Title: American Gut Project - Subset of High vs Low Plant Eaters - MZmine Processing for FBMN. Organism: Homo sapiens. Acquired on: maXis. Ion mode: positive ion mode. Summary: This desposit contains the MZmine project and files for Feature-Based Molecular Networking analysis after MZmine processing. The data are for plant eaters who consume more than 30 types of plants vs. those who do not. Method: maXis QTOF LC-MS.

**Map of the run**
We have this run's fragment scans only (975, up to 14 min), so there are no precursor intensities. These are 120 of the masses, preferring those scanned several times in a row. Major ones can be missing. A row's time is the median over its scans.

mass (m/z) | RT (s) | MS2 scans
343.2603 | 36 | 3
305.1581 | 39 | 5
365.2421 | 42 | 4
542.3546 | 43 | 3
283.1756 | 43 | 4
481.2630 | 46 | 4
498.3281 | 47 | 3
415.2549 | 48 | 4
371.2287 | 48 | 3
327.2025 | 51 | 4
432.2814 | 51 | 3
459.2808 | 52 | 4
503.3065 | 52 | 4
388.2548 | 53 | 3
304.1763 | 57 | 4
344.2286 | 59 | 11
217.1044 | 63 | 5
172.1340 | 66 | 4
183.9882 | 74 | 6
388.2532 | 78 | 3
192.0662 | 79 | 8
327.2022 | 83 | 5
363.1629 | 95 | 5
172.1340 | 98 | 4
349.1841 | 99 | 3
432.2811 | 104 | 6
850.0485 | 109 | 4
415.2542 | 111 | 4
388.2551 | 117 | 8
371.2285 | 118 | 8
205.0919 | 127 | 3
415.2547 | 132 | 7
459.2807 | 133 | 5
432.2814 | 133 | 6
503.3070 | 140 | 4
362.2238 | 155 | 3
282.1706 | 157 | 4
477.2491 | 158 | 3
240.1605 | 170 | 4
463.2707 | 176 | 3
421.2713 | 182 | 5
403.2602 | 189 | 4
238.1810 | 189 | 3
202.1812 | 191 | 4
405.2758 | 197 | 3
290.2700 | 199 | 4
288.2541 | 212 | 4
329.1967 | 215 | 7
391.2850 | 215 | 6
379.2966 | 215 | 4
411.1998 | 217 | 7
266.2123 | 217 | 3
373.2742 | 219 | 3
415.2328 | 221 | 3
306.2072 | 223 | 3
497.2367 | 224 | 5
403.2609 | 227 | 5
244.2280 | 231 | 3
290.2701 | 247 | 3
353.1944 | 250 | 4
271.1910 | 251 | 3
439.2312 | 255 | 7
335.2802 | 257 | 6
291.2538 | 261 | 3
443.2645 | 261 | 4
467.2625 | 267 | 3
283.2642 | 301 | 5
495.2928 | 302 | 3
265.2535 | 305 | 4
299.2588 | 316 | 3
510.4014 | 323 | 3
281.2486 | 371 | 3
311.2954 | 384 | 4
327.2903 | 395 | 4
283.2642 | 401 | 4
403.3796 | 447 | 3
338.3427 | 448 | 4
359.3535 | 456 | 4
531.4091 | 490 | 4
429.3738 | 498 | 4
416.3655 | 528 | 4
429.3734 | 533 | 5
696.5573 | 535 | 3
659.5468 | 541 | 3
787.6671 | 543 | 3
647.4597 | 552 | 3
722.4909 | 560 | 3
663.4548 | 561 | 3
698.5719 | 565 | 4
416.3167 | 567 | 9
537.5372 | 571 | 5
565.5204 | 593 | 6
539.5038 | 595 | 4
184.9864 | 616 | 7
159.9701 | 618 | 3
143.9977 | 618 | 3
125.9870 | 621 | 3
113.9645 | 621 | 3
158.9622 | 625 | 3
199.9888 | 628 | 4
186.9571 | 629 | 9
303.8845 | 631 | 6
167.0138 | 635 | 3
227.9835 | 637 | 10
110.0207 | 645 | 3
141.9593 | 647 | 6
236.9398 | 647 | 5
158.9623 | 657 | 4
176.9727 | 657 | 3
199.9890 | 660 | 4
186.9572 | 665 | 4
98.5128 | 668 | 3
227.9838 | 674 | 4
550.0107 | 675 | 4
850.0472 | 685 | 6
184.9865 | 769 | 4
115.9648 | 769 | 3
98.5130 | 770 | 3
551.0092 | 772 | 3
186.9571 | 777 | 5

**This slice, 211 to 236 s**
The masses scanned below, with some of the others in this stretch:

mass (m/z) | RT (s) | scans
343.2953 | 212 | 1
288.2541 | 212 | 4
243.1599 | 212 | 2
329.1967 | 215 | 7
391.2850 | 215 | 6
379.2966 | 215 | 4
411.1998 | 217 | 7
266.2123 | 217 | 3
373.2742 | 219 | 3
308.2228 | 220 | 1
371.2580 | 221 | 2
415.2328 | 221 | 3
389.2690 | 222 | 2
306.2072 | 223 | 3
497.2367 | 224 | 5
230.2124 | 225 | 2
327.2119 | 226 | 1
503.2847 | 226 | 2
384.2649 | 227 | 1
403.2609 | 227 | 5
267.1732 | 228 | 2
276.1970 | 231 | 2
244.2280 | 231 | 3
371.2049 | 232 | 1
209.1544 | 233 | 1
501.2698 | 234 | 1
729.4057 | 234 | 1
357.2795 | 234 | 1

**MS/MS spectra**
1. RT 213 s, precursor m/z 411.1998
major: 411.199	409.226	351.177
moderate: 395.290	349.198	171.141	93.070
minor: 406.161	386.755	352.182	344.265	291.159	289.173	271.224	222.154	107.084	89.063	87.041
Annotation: Ion formula C19H32NaO8+; adduct and structure open. This scan alone may not settle the call.

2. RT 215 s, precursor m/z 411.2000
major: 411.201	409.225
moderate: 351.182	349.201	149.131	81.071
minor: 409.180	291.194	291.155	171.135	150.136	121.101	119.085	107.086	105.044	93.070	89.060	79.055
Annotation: Likely formula C19H32O8 ([M+Na]+, ion C19H32NaO8+).

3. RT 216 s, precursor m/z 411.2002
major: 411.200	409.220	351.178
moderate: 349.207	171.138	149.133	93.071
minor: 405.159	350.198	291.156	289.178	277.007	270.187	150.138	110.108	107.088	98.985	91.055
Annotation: Ion formula C19H32NaO8+; adduct and structure open. This scan alone may not settle the call.

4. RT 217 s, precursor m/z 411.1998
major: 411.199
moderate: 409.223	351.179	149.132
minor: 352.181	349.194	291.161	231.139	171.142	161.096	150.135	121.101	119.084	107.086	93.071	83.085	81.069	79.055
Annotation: Ion formula C19H32NaO8+; adduct and structure open. This scan alone may not settle the call.

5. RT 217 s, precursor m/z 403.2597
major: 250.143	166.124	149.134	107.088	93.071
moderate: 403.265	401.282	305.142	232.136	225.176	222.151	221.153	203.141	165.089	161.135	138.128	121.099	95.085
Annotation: Best ion formula, uncertain: C23H35N2O4+.

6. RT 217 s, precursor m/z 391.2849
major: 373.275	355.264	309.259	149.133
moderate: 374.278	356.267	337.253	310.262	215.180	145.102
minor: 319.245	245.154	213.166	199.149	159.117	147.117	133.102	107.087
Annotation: Putatively 12-Ketolithocholic acid (C24H38O4, [M+H]+): CC(CCC(=O)O)C1CCC2C3CCC4CC(O)CCC4(C)C3CC(=O)C12C. Class: Lipids and lipid-like molecules > Steroids and steroid derivatives.
Fragment ions: 133.102 C10H13+; 147.117 C11H15+; 159.117 C12H15+; 245.154 C16H21O2+; 309.259 C23H33+; 337.253 C24H33O+; 355.264 C24H35O2+; 373.275 C24H37O3+

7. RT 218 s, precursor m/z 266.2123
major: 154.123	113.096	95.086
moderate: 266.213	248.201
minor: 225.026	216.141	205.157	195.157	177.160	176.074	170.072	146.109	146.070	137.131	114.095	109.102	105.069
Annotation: Best ion formula, uncertain: C16H28NO2+.
Fragment ions: 95.086 C7H11+; 105.069 C8H9+; 109.102 C8H13+; 113.096 C7H13O+; 154.123 C9H16NO+; 248.201 C16H26NO+; 266.213 C16H28NO2+ precursor

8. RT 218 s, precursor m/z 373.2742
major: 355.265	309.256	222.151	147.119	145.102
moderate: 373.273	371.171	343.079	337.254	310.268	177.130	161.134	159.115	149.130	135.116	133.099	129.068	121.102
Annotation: Elutes with scan 6, and together they fit one molecule, C24H38O4, as [M+H]+ there and [M+H-H2O]+ here. That would make the ion C24H37O3+.

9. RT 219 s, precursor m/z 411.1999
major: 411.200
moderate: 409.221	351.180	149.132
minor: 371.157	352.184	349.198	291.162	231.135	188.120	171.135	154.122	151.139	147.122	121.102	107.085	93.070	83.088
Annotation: Likely formula C19H32O8 ([M+Na]+, ion C19H32NaO8+). Class: Carboxylic acids and derivatives.
Fragment ions: 93.070 C7H9+; 107.085 C8H11+; 121.102 C9H13+; 149.132 C11H17+; 231.135 C13H20NaO2+; 349.198 C18H30NaO5+; 351.180 C19H27O6+; 411.200 C19H32NaO8+ precursor

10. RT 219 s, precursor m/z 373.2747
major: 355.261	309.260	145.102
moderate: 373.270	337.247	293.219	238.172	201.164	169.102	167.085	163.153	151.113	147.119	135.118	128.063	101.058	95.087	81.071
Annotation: Elutes with scan 6, and the two masses fit one molecule, C24H38O4, as [M+H]+ there and [M+H-H2O]+ here. The ion is then C24H37O3+.

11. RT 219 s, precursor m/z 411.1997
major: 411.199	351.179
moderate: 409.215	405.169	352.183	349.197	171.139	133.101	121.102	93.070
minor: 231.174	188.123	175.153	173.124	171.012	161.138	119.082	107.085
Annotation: Ion formula C19H32NaO8+; adduct and structure open. This scan alone may not settle the call.

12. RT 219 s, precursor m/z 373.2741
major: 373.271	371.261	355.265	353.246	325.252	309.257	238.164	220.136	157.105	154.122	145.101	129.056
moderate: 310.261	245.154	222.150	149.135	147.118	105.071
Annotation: Comes out with scan 6, and together they fit one molecule, C24H38O4, as [M+H]+ there and [M+H-H2O]+ here. That would make the ion C24H37O3+.

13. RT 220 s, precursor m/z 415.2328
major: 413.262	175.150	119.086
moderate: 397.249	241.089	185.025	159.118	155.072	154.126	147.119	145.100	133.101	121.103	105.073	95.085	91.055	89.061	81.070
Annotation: Best ion formula, uncertain: C21H35O8+.

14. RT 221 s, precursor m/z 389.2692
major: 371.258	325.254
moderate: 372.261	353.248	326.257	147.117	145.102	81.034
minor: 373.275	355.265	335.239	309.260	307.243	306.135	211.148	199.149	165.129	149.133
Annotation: Ion formula C24H37O4+; adduct and structure open. Class: Steroids and steroid derivatives.
Fragment ions: 81.034 C5H5O+; 147.117 C11H15+; 149.133 C11H17+; 211.148 C16H19+; 307.243 C23H31+; 325.254 C23H33O+; 353.248 C24H33O2+; 371.258 C24H35O3+

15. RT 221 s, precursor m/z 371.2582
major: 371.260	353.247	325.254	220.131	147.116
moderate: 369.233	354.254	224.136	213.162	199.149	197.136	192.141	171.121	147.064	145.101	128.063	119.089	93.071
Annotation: Best ion formula, uncertain: C24H35O3+.

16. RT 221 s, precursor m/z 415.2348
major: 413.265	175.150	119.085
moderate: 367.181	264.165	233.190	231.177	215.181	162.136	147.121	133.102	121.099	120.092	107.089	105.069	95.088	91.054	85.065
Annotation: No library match. Formula: undetermined. Small ions: 133.102 C10H13+, 119.085 C9H11+, 105.069 C8H9+, 91.054 C7H7+, 85.065 C5H9O+.

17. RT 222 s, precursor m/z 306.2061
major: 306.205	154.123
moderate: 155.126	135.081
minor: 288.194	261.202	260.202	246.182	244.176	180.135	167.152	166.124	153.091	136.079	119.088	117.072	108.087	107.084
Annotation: Best ion formula, uncertain: C18H28NO3+. This ion alone may not settle the call.
Fragment ions: 135.081 C9H11O+; 153.091 C9H13O2+; 154.123 C9H16NO+; 288.194 C18H26NO2+; 306.205 C18H28NO3+ precursor

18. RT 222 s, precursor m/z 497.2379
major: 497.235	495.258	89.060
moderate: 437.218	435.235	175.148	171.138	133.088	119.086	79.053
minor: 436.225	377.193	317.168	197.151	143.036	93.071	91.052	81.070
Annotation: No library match. Formula: undetermined. Precursor loses C2H4O2 to 437.218. Small ions: 171.138 C10H19O2+, 89.060 C4H9O2+, 81.070 C6H9+, 79.053 C6H7+.

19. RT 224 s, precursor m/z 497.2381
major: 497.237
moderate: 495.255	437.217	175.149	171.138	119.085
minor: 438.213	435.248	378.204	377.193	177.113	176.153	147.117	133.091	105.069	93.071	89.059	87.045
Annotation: Best ion formula, uncertain: C23H38NaO10+.
Fragment ions: 89.059 C4H9O2+; 105.069 C8H9+; 119.085 C9H11+; 147.117 C11H15+; 171.138 C10H19O2+; 377.193 C19H30NaO6+; 378.204 C21H30O6+•; 437.217 C23H33O8+; 497.237 C23H38NaO10+ precursor

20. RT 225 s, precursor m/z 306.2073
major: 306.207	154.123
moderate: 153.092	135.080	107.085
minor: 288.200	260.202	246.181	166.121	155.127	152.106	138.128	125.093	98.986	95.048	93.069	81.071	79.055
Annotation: Ion formula C18H28NO3+; adduct and structure open.
Fragment ions: 81.071 C6H9+; 107.085 C8H11+; 135.080 C9H11O+; 152.106 C9H14NO+; 153.092 C9H13O2+; 154.123 C9H16NO+; 306.207 C18H28NO3+ precursor

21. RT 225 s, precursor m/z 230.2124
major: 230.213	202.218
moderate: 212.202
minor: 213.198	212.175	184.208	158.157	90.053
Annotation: Ion formula C13H28NO2+; adduct and structure open. This scan alone may not settle the call.

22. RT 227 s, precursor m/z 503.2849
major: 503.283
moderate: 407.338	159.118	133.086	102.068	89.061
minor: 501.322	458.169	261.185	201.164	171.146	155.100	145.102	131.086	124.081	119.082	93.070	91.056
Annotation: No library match. Formula: undetermined. Small ions: 131.086 C10H11+, 93.070 C7H9+.

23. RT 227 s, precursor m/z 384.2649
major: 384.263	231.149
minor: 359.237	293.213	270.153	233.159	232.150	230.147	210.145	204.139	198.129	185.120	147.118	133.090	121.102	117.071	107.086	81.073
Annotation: Best ion formula, uncertain: C23H34N3O2+.
Fragment ions: 107.086 C8H11+; 204.139 C13H18NO+; 231.149 C14H19N2O+; 384.263 C23H34N3O2+ precursor

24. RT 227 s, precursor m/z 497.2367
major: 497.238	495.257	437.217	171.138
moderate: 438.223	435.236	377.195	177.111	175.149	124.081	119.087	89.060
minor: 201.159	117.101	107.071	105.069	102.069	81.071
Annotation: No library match. Formula: undetermined. Precursor loses C2H4O2 to 437.217. Small ions: 171.138 C10H19O2+, 117.101 C5H13N2O+, 105.069 C8H9+, 89.060 C4H9O2+.

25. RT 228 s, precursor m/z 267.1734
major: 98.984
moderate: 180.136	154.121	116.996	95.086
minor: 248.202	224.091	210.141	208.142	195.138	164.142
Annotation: Best ion formula, uncertain: C12H28O4P+. This scan alone may not settle the call.
Ranked candidates for C12H27O4P [M+H]+: 0.16 Tributyl phosphate, CCCCOP(=O)(OCCCC)OCCCC; 0.84 other
Fragment ions: 95.086 C7H11+; 98.984 H4O4P+

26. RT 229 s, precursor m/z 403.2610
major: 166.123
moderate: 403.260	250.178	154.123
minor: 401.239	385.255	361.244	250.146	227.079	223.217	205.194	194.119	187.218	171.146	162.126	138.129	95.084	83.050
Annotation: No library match. Formula: undetermined. Small ions: 154.123 C9H16NO+, 83.050 C5H7O+.

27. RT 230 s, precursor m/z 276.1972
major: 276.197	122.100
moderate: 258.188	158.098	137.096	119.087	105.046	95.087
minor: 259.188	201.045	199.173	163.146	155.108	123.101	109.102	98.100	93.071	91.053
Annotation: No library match. Formula: undetermined. Small ions: 137.096 C9H13O+, 109.102 C8H13+.

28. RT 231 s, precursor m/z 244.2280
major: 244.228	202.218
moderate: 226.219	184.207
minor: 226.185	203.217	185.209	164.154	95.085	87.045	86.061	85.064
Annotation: Best ion formula, uncertain: C14H30NO2+. This scan alone may not settle the call.

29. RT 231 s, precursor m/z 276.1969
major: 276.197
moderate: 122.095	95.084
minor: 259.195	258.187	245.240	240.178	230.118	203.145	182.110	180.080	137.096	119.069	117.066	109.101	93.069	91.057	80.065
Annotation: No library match. Formula: undetermined. Precursor loses H2O to 258.187. Small ions: 137.096 C9H13O+, 109.101 C8H13+.

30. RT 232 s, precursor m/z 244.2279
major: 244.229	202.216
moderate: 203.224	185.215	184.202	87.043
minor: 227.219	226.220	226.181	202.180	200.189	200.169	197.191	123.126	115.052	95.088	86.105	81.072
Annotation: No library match. Formula: undetermined. Precursor loses C3H6 to 202.180. Small ions: 87.043 C4H7O2+.

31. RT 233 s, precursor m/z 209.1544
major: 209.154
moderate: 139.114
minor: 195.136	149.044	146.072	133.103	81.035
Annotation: Best ion formula, uncertain: C13H21O2+. This scan alone may not settle the call.

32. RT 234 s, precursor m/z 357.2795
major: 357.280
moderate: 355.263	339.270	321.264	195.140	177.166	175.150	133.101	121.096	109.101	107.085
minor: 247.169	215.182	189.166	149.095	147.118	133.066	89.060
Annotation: Ion formula C24H37O2+; adduct and structure open.

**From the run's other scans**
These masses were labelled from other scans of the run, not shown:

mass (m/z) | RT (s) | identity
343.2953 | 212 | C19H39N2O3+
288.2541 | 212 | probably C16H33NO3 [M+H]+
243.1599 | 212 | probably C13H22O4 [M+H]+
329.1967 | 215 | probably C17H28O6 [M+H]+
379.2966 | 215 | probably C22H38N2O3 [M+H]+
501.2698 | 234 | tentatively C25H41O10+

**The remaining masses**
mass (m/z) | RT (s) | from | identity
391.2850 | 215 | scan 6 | putatively 12-Ketolithocholic acid, C24H38O4 [M+H]+
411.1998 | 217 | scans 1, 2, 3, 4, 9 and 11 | probably C19H32O8 [M+Na]+
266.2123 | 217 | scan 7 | tentatively C16H28NO2+
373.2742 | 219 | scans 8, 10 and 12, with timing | probably [M+H-H2O]+ of the molecule that gives 391.2850 (putatively 12-Ketolithocholic acid)
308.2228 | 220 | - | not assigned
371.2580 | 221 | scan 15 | tentatively C24H35O3+
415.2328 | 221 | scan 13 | tentatively C21H35O8+
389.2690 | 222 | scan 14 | C24H37O4+
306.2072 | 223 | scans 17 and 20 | tentatively C18H28NO3+
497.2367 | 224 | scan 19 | tentatively C23H38NaO10+
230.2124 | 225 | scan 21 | probably C13H28NO2+
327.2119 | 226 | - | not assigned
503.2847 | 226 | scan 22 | not assigned
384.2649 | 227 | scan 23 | tentatively C23H34N3O2+
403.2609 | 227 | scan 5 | tentatively C23H35N2O4+
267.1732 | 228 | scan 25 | tentatively C12H28O4P+
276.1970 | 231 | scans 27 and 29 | not assigned
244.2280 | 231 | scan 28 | tentatively C14H30NO2+
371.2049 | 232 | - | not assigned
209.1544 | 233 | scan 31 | tentatively C13H21O2+
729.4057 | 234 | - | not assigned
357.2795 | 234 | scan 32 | probably C24H37O2+

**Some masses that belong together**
- At 215 s, 2 masses probably come from one molecule, putatively 12-Ketolithocholic acid (C24H38O4): 391.2850 [M+H]+ and 373.2742 [M+H-H2O]+.